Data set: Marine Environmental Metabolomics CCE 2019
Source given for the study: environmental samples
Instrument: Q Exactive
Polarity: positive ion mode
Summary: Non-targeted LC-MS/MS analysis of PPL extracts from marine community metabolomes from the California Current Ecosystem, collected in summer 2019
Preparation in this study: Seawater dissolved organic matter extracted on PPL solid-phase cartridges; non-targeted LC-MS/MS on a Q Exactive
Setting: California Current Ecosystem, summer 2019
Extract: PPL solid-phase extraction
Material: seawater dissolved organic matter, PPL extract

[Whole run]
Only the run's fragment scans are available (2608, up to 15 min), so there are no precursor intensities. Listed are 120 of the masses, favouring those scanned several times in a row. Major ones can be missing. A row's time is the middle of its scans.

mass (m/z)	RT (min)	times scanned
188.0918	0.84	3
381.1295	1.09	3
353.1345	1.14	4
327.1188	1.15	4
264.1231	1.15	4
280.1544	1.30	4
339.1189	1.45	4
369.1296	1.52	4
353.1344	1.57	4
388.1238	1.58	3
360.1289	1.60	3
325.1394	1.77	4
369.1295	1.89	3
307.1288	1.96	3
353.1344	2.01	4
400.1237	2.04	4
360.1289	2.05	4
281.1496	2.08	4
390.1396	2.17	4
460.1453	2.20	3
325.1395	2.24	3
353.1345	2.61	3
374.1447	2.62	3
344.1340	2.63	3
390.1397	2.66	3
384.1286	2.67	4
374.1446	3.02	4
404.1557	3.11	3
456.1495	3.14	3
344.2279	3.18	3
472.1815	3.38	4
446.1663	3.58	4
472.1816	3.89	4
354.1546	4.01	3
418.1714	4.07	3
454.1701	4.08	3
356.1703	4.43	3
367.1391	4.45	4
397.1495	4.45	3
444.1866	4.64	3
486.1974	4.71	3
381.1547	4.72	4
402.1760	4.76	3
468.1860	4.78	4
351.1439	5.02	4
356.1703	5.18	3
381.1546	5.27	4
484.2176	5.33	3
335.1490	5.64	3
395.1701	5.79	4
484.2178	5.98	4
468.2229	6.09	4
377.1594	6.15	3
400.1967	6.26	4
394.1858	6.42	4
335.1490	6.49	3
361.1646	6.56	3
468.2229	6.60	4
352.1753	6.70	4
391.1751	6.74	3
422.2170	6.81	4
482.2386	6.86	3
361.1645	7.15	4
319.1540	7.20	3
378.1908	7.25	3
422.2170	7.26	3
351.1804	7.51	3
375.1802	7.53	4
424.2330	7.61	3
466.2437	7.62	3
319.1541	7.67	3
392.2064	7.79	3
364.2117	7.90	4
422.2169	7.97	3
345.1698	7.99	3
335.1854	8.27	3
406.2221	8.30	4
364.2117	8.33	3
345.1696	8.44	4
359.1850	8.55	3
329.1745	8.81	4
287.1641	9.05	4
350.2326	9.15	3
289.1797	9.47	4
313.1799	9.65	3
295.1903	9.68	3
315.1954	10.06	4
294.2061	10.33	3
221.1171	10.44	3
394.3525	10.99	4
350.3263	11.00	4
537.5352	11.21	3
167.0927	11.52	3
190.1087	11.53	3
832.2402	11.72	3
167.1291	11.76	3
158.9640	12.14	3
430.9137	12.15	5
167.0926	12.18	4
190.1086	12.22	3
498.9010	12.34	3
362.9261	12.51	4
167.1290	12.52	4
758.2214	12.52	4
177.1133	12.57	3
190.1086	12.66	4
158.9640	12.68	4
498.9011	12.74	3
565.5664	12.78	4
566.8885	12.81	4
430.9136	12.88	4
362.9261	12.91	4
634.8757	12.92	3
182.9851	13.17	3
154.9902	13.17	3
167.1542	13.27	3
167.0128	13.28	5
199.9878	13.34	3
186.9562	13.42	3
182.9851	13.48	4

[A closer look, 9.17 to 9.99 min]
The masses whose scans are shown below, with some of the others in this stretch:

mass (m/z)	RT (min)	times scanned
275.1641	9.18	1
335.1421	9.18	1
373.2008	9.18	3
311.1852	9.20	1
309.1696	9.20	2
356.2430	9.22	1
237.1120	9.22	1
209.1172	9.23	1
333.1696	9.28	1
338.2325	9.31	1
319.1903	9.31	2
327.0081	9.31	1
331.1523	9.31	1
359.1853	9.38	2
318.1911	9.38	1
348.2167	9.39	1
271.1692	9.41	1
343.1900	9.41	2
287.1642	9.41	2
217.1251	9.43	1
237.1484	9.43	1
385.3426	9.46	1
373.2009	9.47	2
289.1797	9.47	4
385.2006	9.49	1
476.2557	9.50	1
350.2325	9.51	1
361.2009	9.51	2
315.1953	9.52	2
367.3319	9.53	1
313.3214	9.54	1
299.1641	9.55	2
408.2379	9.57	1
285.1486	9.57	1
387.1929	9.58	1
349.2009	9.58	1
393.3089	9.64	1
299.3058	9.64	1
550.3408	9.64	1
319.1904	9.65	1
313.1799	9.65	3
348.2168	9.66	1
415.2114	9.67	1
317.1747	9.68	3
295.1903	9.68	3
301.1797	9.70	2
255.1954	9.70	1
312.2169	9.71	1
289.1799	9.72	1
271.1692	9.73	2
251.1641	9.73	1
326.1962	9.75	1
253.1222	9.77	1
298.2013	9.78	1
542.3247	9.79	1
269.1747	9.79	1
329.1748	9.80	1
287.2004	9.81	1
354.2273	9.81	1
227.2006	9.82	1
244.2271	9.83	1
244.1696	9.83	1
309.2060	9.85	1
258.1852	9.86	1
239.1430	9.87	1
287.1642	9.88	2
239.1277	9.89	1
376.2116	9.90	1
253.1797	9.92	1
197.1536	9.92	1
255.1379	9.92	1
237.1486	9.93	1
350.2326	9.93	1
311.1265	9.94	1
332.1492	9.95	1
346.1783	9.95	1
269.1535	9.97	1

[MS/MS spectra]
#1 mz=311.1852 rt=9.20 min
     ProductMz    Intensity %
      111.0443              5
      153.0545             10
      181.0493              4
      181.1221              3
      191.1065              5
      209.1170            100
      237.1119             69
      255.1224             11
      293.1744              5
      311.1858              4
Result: Best ion formula, uncertain: C17H27O5+. Confidence 0.83.
Peaks: 111.0443 = C6H7O2+; 153.0545 = C8H9O3+ (loss of C9H18O2); 181.0493 = C9H9O4+ (loss of C8H18O); 191.1065 = C12H15O2+ (loss of C5H12O3); 209.1170 = C12H17O3+ (loss of C5H10O2); 311.1858 = C17H27O5+ (precursor)

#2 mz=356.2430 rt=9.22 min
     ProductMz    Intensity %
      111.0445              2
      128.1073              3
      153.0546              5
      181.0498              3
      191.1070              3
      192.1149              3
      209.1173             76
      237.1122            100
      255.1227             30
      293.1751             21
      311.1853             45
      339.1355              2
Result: Ion C19H34NO5+, likely [M+NH4]+ of C19H30O5; structure open. Confidence 0.87.
Peaks: 153.0546 = C8H9O3+; 209.1173 = C12H17O3+ (loss of C7H17NO2); 255.1227 = C13H19O5+ (loss of C6H15N); 293.1751 = C17H25O4+; 311.1853 = C17H27O5+ (loss of C2H7N)

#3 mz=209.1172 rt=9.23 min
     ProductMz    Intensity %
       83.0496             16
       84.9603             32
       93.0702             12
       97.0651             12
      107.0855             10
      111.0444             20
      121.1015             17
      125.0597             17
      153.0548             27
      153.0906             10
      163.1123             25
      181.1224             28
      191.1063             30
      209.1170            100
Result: The ion is C12H17O3+. Confidence 0.99.
Peaks: 83.0496 = C5H7O+ (loss of C7H10O2); 93.0702 = C7H9+ (loss of C5H8O3); 97.0651 = C6H9O+ (loss of C6H8O2); 107.0855 = C8H11+ (loss of C4H6O3); 111.0444 = C6H7O2+ (loss of C6H10O); 121.1015 = C9H13+ (loss of C3H4O3); 125.0597 = C7H9O2+ (loss of C5H8O); 153.0548 = C8H9O3+ (loss of C4H8); 153.0906 = C9H13O2+ (loss of C3H4O); 163.1123 = C11H15O+ (loss of CH2O2); 181.1224 = C11H17O2+ (loss of CO); 209.1170 = C12H17O3+ (precursor)

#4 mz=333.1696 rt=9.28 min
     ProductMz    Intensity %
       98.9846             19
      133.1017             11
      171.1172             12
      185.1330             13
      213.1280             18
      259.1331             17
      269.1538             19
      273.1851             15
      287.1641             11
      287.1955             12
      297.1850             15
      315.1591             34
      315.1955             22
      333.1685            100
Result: Losses from the precursor: H2O to 315.1591, CH2O2 to 287.1641, CH2O2 + H2O to 269.1538, C6H10O5 to 171.1172. By mass alone: 171.1172 C13H15+, 133.1017 C10H13+.

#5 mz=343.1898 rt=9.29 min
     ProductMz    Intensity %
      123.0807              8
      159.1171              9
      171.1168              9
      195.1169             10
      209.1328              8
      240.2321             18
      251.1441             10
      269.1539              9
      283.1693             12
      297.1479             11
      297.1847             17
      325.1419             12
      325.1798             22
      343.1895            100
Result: Losses from the precursor: H2O to 325.1798, CH2O2 to 297.1847, C2H6O to 297.1479, C2H4O2 to 283.1693. By mass alone: 171.1168 C13H15+, 159.1171 C12H15+, 123.0807 C8H11O+.

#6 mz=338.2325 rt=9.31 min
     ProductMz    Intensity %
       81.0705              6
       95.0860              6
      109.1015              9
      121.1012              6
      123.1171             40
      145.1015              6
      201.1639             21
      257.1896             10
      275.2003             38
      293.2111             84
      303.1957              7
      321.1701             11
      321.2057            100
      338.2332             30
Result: Ion C19H32NO4+, likely [M+NH4]+ of C19H28O4; structure open.

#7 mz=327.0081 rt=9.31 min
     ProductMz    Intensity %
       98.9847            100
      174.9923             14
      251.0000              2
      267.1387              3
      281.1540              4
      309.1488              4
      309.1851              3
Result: Best ion formula, uncertain: C9H19Cl3O4P+.

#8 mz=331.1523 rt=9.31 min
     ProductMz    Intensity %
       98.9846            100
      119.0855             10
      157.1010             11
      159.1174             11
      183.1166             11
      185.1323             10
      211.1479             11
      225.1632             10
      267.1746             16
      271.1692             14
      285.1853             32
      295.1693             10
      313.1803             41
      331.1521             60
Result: By mass alone: 159.1174 C12H15+, 119.0855 C9H11+.

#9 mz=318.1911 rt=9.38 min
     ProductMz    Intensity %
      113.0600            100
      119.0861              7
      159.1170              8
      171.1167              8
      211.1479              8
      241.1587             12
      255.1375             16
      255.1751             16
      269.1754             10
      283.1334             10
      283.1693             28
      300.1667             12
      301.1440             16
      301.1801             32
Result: Best ion formula, uncertain: C15H28NO6+. The call may need more than this one scan.

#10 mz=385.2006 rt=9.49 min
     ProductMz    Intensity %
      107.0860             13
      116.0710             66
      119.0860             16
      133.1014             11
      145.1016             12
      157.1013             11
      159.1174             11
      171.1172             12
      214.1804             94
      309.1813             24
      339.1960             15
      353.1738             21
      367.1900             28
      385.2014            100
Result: Best ion formula, uncertain: C23H29O5+.

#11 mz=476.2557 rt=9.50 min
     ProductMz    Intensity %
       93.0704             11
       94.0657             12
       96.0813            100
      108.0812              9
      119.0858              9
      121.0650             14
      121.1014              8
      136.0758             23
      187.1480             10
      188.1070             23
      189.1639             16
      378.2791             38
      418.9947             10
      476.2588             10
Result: Ranked ion formulas (unconfirmed): C26H39NO5P+ 0.32. Losses from the precursor: H3PO4 to 378.2791. By mass alone: 136.0758 C8H10NO+, 121.1014 C9H13+, 121.0650 C8H9O+, 119.0858 C9H11+, 108.0812 C7H10N+, 96.0813 C6H10N+, 94.0657 C6H8N+, 93.0704 C7H9+. Commonly read as 136.0758 (tyrosine immonium), though other structures fit.

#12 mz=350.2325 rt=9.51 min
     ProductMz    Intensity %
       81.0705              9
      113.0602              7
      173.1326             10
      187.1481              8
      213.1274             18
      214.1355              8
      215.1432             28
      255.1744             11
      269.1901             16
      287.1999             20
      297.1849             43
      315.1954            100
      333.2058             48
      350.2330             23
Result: Ion C20H32NO4+, likely [M+NH4]+ of C20H28O4; structure open.

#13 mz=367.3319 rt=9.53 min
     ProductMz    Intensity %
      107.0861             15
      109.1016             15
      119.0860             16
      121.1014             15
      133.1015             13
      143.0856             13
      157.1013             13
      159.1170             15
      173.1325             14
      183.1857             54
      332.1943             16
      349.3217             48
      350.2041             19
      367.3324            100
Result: Best ion formula, uncertain: C22H43N2O2+. Confidence 0.57.
Peaks: 107.0861 = C8H11+; 109.1016 = C8H13+; 119.0860 = C9H11+; 121.1014 = C9H13+; 133.1015 = C10H13+; 143.0856 = C11H11+; 159.1170 = C12H15+; 173.1325 = C13H17+; 183.1857 = C11H23N2+ (loss of C11H20O2); 349.3217 = C22H41N2O+ (loss of H2O); 367.3324 = C22H43N2O2+ (precursor)

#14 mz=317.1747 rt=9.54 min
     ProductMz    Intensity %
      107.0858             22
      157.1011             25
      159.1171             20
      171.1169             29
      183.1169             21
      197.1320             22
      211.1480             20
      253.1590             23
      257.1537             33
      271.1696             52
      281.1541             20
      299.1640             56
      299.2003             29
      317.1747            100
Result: Ion C19H25O4+, likely [M+H]+ of C19H24O4; structure open. Confidence 0.72.
Peaks: 107.0858 = C8H11+; 159.1171 = C12H15+ (loss of C7H10O4); 171.1169 = C13H15+ (loss of C6H10O4); 183.1169 = C14H15+ (loss of C5H10O4); 211.1480 = C16H19+ (loss of C3H6O4); 253.1590 = C18H21O+ (loss of CH2O2 + H2O); 257.1537 = C17H21O2+ (loss of C2H4O2); 271.1696 = C18H23O2+ (loss of CH2O2); 281.1541 = C19H21O2+ (loss of 2 H2O); 317.1747 = C19H25O4+ (precursor)

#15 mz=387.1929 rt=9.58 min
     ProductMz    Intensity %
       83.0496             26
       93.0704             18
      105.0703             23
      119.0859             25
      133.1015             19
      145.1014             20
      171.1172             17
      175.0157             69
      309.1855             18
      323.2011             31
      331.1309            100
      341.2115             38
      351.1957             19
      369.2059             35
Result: Best ion formula, uncertain: C21H32KO4+. Confidence 0.52.
Peaks: 83.0496 = C5H7O+; 93.0704 = C7H9+; 105.0703 = C8H9+; 119.0859 = C9H11+; 133.1015 = C10H13+; 145.1014 = C11H13+; 171.1172 = C13H15+; 175.0157 = C8H8KO2+; 331.1309 = C17H24KO4+ (loss of C4H8)

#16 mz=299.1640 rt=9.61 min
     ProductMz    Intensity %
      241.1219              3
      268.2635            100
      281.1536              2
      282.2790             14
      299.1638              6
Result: The ion is C19H23O3+. Some main peaks are unassigned, so the spectrum may be mixed.

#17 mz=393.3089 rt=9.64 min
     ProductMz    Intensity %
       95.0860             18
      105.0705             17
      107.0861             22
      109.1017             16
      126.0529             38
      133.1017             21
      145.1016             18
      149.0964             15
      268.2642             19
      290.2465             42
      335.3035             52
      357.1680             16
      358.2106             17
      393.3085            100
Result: [M+Na]+ of C21H42N2O3; a weak lead is Myristamidopropyl betaine, CCCCCCCCCCCCCC(=O)NCCC[N+](C)(C)CC(=O)[O-] or something close to it. Confidence 0.61.
Peaks: 95.0860 = C7H11+; 105.0705 = C8H9+; 107.0861 = C8H11+; 109.1017 = C8H13+; 126.0529 = C4H9NNaO2+; 133.1017 = C10H13+; 145.1016 = C11H13+; 149.0964 = C10H13O+; 268.2642 = C17H34NO+ (loss of C4H8NNaO2); 290.2465 = C17H33NNaO+ (loss of C4H9NO2); 335.3035 = C19H40N2NaO+ (loss of C2H2O2); 393.3085 = C21H42N2NaO3+ (precursor)

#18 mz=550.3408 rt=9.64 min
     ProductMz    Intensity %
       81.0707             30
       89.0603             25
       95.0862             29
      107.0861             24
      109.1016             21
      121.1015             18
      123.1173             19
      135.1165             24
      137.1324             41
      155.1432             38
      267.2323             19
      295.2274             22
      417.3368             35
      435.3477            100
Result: Ion C27H52NO8S+, likely [M+NH4]+ of C27H48O8S; structure open. Confidence 0.86.
Peaks: 81.0707 = C6H9+; 95.0862 = C7H11+; 107.0861 = C8H11+; 109.1016 = C8H13+; 121.1015 = C9H13+; 123.1173 = C9H15+; 135.1165 = C10H15+; 137.1324 = C10H17+; 155.1432 = C10H19O+; 267.2323 = C17H31O2+; 295.2274 = C18H31O3+

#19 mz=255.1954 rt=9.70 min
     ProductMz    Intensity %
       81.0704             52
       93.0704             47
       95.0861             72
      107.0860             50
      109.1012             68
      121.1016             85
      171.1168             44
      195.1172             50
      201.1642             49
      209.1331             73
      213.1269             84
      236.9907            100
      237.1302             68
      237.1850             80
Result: Ion C15H27O3+, likely [M+H]+ of C15H26O3; structure open. Confidence 0.83.
Peaks: 81.0704 = C6H9+ (loss of C9H18O3); 93.0704 = C7H9+ (loss of C8H18O3); 95.0861 = C7H11+ (loss of C8H16O3); 107.0860 = C8H11+ (loss of C7H16O3); 109.1012 = C8H13+ (loss of C7H14O3); 121.1016 = C9H13+ (loss of C6H14O3); 171.1168 = C13H15+; 201.1642 = C15H21+ (loss of 3 H2O); 237.1850 = C15H25O2+ (loss of H2O)

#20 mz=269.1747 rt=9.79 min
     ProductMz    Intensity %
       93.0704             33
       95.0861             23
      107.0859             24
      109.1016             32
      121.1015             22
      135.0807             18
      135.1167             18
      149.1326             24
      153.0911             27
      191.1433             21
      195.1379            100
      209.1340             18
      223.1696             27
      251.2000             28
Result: The ion is C15H25O4+. A better scan would help confirm this. Confidence 0.96.
Peaks: 93.0704 = C7H9+ (loss of C8H16O4); 95.0861 = C7H11+ (loss of C8H14O4); 107.0859 = C8H11+ (loss of C7H14O4); 109.1016 = C8H13+ (loss of C7H12O4); 121.1015 = C9H13+ (loss of C6H12O4); 135.0807 = C9H11O+ (loss of C6H14O3); 135.1167 = C10H15+ (loss of C5H10O4); 149.1326 = C11H17+ (loss of C4H8O4); 153.0911 = C9H13O2+ (loss of C6H12O2); 191.1433 = C13H19O+ (loss of C2H6O3); 195.1379 = C12H19O2+ (loss of C3H6O2); 223.1696 = C14H23O2+ (loss of CH2O2)

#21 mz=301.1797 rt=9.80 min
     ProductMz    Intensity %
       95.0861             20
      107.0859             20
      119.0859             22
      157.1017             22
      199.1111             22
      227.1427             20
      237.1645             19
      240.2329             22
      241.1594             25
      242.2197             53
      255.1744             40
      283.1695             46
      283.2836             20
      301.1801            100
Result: The ion is C19H25O3+. Confidence 0.99.
Peaks: 95.0861 = C7H11+; 107.0859 = C8H11+ (loss of C11H14O3); 119.0859 = C9H11+ (loss of C10H14O3); 237.1645 = C18H21+ (loss of CH2O2 + H2O); 241.1594 = C17H21O+ (loss of C2H4O2); 255.1744 = C18H23O+ (loss of CH2O2); 283.1695 = C19H23O2+ (loss of H2O); 301.1801 = C19H25O3+ (precursor)

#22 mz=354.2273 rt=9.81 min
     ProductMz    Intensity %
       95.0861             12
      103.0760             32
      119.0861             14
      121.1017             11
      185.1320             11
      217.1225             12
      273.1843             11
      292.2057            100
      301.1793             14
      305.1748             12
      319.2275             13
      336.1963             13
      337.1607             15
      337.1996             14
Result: Best ion formula, uncertain: C19H32NO5+. A better scan would help confirm this.

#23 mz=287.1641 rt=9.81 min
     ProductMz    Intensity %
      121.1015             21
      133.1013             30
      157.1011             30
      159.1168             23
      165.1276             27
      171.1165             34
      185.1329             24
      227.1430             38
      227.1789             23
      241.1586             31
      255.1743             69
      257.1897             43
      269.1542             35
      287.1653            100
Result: The ion is C18H23O3+. Confidence 0.99.
Peaks: 121.1015 = C9H13+ (loss of C9H10O3); 133.1013 = C10H13+ (loss of C8H10O3); 159.1168 = C12H15+ (loss of C6H8O3); 165.1276 = C11H17O+ (loss of C7H6O2); 171.1165 = C13H15+ (loss of C5H8O3); 185.1329 = C14H17+ (loss of C4H6O3); 227.1430 = C16H19O+ (loss of C2H4O2); 241.1586 = C17H21O+ (loss of CH2O2); 269.1542 = C18H21O2+ (loss of H2O); 287.1653 = C18H23O3+ (precursor)

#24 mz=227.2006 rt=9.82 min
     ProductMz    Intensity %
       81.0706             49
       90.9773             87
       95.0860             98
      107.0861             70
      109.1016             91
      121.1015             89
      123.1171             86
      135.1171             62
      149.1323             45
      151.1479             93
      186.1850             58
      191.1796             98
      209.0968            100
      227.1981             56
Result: The ion is C14H27O2+. Confidence 0.96.
Peaks: 81.0706 = C6H9+ (loss of C8H18O2); 95.0860 = C7H11+ (loss of C7H16O2); 107.0861 = C8H11+; 109.1016 = C8H13+ (loss of C6H14O2); 121.1015 = C9H13+; 123.1171 = C9H15+ (loss of C5H12O2); 149.1323 = C11H17+; 151.1479 = C11H19+ (loss of C3H8O2); 191.1796 = C14H23+ (loss of 2 H2O)

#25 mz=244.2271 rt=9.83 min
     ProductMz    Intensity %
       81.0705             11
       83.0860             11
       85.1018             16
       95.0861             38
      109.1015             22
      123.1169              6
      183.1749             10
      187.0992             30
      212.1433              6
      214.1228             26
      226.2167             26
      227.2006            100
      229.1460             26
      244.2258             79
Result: [M+H]+ of C14H29NO2; a weak lead is N-(3-hydroxypropyl)undecanamide, CCCCCCCCCCC(=O)NCCCO or something close to it. Confidence 0.52.
Peaks: 81.0705 = C6H9+; 83.0860 = C6H11+ (loss of C8H19NO2); 85.1018 = C6H13+ (loss of C8H17NO2); 95.0861 = C7H11+; 109.1015 = C8H13+; 123.1169 = C9H15+; 183.1749 = C12H23O+ (loss of C2H7NO); 226.2167 = C14H28NO+ (loss of H2O); 227.2006 = C14H27O2+ (loss of NH3); 244.2258 = C14H30NO2+ (precursor)

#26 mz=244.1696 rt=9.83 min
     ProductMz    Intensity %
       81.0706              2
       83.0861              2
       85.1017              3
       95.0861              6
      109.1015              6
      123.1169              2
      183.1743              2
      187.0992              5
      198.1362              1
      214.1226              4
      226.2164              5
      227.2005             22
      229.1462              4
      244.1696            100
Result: The ion is C16H22NO+. Confidence 0.93.
Peaks: 81.0706 = C6H9+ (loss of C10H13NO); 83.0861 = C6H11+ (loss of C10H11NO); 85.1017 = C6H13+ (loss of C10H9NO); 95.0861 = C7H11+ (loss of C9H11NO); 109.1015 = C8H13+ (loss of C8H9NO); 123.1169 = C9H15+ (loss of C7H7NO); 187.0992 = C12H13NO+•; 214.1226 = C14H16NO+ (loss of C2H6); 229.1462 = C15H19NO+•; 244.1696 = C16H22NO+ (precursor)

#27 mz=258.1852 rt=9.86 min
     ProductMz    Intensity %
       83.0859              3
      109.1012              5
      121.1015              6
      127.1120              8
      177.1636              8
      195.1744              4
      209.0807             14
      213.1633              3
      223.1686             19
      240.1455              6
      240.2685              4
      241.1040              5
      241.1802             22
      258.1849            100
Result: By mass alone: 127.1120 C8H15O+, 121.1015 C9H13+, 109.1012 C8H13+, 83.0859 C6H11+.

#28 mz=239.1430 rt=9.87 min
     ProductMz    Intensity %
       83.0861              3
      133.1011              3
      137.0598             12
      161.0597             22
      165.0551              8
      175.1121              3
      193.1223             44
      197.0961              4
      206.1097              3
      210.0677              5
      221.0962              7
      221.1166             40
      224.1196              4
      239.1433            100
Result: Best ion formula, uncertain: C17H19O+. A better scan would help confirm this.

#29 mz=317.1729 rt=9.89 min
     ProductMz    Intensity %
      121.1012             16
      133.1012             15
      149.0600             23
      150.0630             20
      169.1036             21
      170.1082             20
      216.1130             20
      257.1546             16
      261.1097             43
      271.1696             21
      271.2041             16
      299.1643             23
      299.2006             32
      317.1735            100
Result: Best ion formula, uncertain: C17H26NaO4+. Another ion of the same compound would help confirm this. Confidence 0.78.
Peaks: 121.1012 = C9H13+ (loss of C8H13NaO4); 133.1012 = C10H13+ (loss of C7H13NaO4); 149.0600 = C9H9O2+ (loss of C8H17NaO2); 216.1130 = C12H17NaO2+•; 257.1546 = C17H21O2+; 261.1097 = C13H18NaO4+ (loss of C4H8); 317.1735 = C17H26NaO4+ (precursor)

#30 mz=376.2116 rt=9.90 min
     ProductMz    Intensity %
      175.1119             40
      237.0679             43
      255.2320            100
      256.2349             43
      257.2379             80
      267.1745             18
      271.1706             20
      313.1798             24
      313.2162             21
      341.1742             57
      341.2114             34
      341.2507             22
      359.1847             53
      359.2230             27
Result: The ion is C21H30NO5+.

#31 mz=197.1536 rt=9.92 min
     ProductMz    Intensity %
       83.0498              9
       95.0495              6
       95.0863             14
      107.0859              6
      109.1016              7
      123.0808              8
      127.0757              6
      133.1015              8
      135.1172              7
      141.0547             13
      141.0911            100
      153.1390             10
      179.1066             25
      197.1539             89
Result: Ion C12H21O2+, likely [M+H]+ of C12H20O2; structure open. Confidence 0.88.
Peaks: 83.0498 = C5H7O+ (loss of C7H14O); 95.0495 = C6H7O+ (loss of C6H14O); 95.0863 = C7H11+ (loss of C5H10O2); 107.0859 = C8H11+ (loss of C4H10O2); 109.1016 = C8H13+ (loss of C4H8O2); 123.0808 = C8H11O+ (loss of C4H10O); 127.0757 = C7H11O2+ (loss of C5H10); 133.1015 = C10H13+; 135.1172 = C10H15+ (loss of C2H6O2); 141.0911 = C8H13O2+ (loss of C4H8); 197.1539 = C12H21O2+ (precursor)

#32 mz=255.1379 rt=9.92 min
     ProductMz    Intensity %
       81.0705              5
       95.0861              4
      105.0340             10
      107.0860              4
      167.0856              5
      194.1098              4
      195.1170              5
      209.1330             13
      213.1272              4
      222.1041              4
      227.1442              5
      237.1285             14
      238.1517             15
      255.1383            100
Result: The ion is C17H19O2+. Confidence 1.00.
Peaks: 81.0705 = C6H9+ (loss of C11H10O2); 95.0861 = C7H11+ (loss of C10H8O2); 105.0340 = C7H5O+ (loss of C10H14O); 107.0860 = C8H11+ (loss of C9H8O2); 167.0856 = C13H11+ (loss of C4H8O2); 194.1098 = C15H14+•; 195.1170 = C15H15+ (loss of C2H4O2); 209.1330 = C16H17+ (loss of CH2O2); 213.1272 = C15H17O+ (loss of C2H2O); 222.1041 = C16H14O+•; 227.1442 = C16H19O+ (loss of CO); 237.1285 = C17H17O+ (loss of H2O); 255.1383 = C17H19O2+ (precursor)

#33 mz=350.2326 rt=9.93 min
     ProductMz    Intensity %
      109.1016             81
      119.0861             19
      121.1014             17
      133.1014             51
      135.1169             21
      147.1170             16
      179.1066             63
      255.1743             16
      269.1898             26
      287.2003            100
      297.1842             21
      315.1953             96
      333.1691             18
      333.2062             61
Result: Ion C20H32NO4+, likely [M+NH4]+ of C20H28O4; structure open. Confidence 0.99.
Peaks: 109.1016 = C8H13+; 119.0861 = C9H11+; 121.1014 = C9H13+; 133.1014 = C10H13+; 135.1169 = C10H15+; 147.1170 = C11H15+; 179.1066 = C11H15O2+ (loss of C9H17NO2); 255.1743 = C18H23O+; 333.2062 = C20H29O4+ (loss of NH3)

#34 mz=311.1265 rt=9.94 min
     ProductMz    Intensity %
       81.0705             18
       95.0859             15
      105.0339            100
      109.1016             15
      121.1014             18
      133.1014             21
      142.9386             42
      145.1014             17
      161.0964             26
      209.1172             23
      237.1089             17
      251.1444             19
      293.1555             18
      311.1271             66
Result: Best ion formula, uncertain: C19H19O4+. The call may need more than this one scan. Confidence 0.54.
Peaks: 81.0705 = C6H9+; 95.0859 = C7H11+; 105.0339 = C7H5O+; 109.1016 = C8H13+; 121.1014 = C9H13+ (loss of C10H6O4); 133.1014 = C10H13+ (loss of C9H6O4); 145.1014 = C11H13+ (loss of C8H6O4); 161.0964 = C11H13O+ (loss of C8H6O3); 311.1271 = C19H19O4+ (precursor)

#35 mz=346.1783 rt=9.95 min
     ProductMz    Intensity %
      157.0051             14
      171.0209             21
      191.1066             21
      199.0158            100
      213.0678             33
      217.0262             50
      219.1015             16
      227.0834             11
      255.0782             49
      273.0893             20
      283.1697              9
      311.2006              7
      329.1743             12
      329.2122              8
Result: Likely metal adduct ion. Confidence 0.52.

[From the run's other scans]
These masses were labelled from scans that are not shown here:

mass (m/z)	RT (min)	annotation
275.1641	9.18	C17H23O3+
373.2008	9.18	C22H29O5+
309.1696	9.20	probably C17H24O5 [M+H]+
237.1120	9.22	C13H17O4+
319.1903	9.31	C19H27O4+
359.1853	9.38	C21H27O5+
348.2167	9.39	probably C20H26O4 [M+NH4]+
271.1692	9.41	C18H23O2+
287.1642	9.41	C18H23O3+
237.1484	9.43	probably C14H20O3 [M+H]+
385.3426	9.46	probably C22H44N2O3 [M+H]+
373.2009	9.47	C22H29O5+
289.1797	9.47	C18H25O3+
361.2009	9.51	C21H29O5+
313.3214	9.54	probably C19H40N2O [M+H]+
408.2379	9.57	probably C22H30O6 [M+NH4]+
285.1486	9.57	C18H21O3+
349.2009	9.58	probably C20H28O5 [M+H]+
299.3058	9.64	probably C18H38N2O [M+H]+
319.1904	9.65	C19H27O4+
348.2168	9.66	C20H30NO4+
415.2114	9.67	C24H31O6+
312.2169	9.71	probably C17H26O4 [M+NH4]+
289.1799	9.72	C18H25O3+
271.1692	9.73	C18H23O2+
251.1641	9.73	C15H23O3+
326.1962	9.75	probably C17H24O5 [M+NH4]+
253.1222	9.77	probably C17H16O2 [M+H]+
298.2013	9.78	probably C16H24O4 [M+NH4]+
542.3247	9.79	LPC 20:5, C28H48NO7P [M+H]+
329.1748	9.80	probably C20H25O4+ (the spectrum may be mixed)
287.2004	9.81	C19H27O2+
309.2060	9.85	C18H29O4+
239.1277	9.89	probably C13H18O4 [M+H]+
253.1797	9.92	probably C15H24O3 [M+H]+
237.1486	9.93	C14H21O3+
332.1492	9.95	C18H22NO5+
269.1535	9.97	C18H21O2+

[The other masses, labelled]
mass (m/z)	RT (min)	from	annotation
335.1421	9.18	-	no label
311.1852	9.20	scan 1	tentatively C17H27O5+
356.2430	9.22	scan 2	probably C19H30O5 [M+NH4]+
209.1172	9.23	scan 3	C12H17O3+
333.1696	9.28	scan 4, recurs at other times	no label (perhaps background, or a peak's tail)
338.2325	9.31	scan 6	probably C19H28O4 [M+NH4]+
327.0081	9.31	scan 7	tentatively C9H19Cl3O4P+
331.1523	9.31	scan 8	no label
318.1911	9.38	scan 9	tentatively C15H28NO6+
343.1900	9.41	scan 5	no label
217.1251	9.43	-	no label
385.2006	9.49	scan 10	tentatively C23H29O5+
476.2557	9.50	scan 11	no label
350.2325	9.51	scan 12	probably C20H28O4 [M+NH4]+
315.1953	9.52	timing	probably [M+H-H2O]+ of the molecule that gives 350.2325 (C20H28O4)
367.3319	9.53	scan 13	tentatively C22H43N2O2+
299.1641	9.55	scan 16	probably C19H23O3+ (the spectrum may be mixed)
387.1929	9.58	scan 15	tentatively C21H32KO4+
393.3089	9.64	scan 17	tentatively Myristamidopropyl betaine or an isomer, C21H42N2O3 [M+Na]+, usually a lab contaminant
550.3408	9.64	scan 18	probably C27H48O8S [M+NH4]+
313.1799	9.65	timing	probably [M+H-2H2O]+ of the molecule that gives 349.2009 (C20H28O5)
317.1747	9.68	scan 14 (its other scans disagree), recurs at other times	probably C19H24O4 [M+H]+ (perhaps background, or a peak's tail)
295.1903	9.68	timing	probably [M+H]+ of the molecule that gives 312.2169 (C17H26O4)
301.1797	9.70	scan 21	C19H25O3+
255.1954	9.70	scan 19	probably C15H26O3 [M+H]+
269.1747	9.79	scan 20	probably C15H25O4+
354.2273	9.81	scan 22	tentatively C19H32NO5+
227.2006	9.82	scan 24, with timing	probably [M+H-NH3]+ of the molecule that gives 244.2271 (tentatively N-(3-hydroxypropyl)undecanamide or an isomer)
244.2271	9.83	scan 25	tentatively N-(3-hydroxypropyl)undecanamide or an isomer, C14H29NO2 [M+H]+
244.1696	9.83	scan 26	C16H22NO+
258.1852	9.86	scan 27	no label
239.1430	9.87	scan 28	tentatively C17H19O+
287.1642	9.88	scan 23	C18H23O3+
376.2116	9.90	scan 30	probably C21H30NO5+
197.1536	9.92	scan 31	probably C12H20O2 [M+H]+
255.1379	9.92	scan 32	C17H19O2+
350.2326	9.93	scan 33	probably C20H28O4 [M+NH4]+
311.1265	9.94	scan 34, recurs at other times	tentatively C19H19O4+ (perhaps background, or a peak's tail)
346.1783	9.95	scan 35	probably a metal adduct ion

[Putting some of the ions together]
- At 9.51 min, 2 masses probably come from one molecule, C20H28O4: 350.2325 [M+NH4]+ and 315.1953 [M+H-H2O]+.
- At 9.58 min, 2 masses probably come from one molecule, C20H28O5: 349.2009 [M+H]+ and 313.1799 [M+H-2H2O]+.
- At 9.71 min, 2 masses probably come from one molecule, C17H26O4: 312.2169 [M+NH4]+ and 295.1903 [M+H]+.
- At 9.83 min, 2 masses probably come from one molecule, tentatively N-(3-hydroxypropyl)undecanamide or an isomer (C14H29NO2): 244.2271 [M+H]+ and 227.2006 [M+H-NH3]+.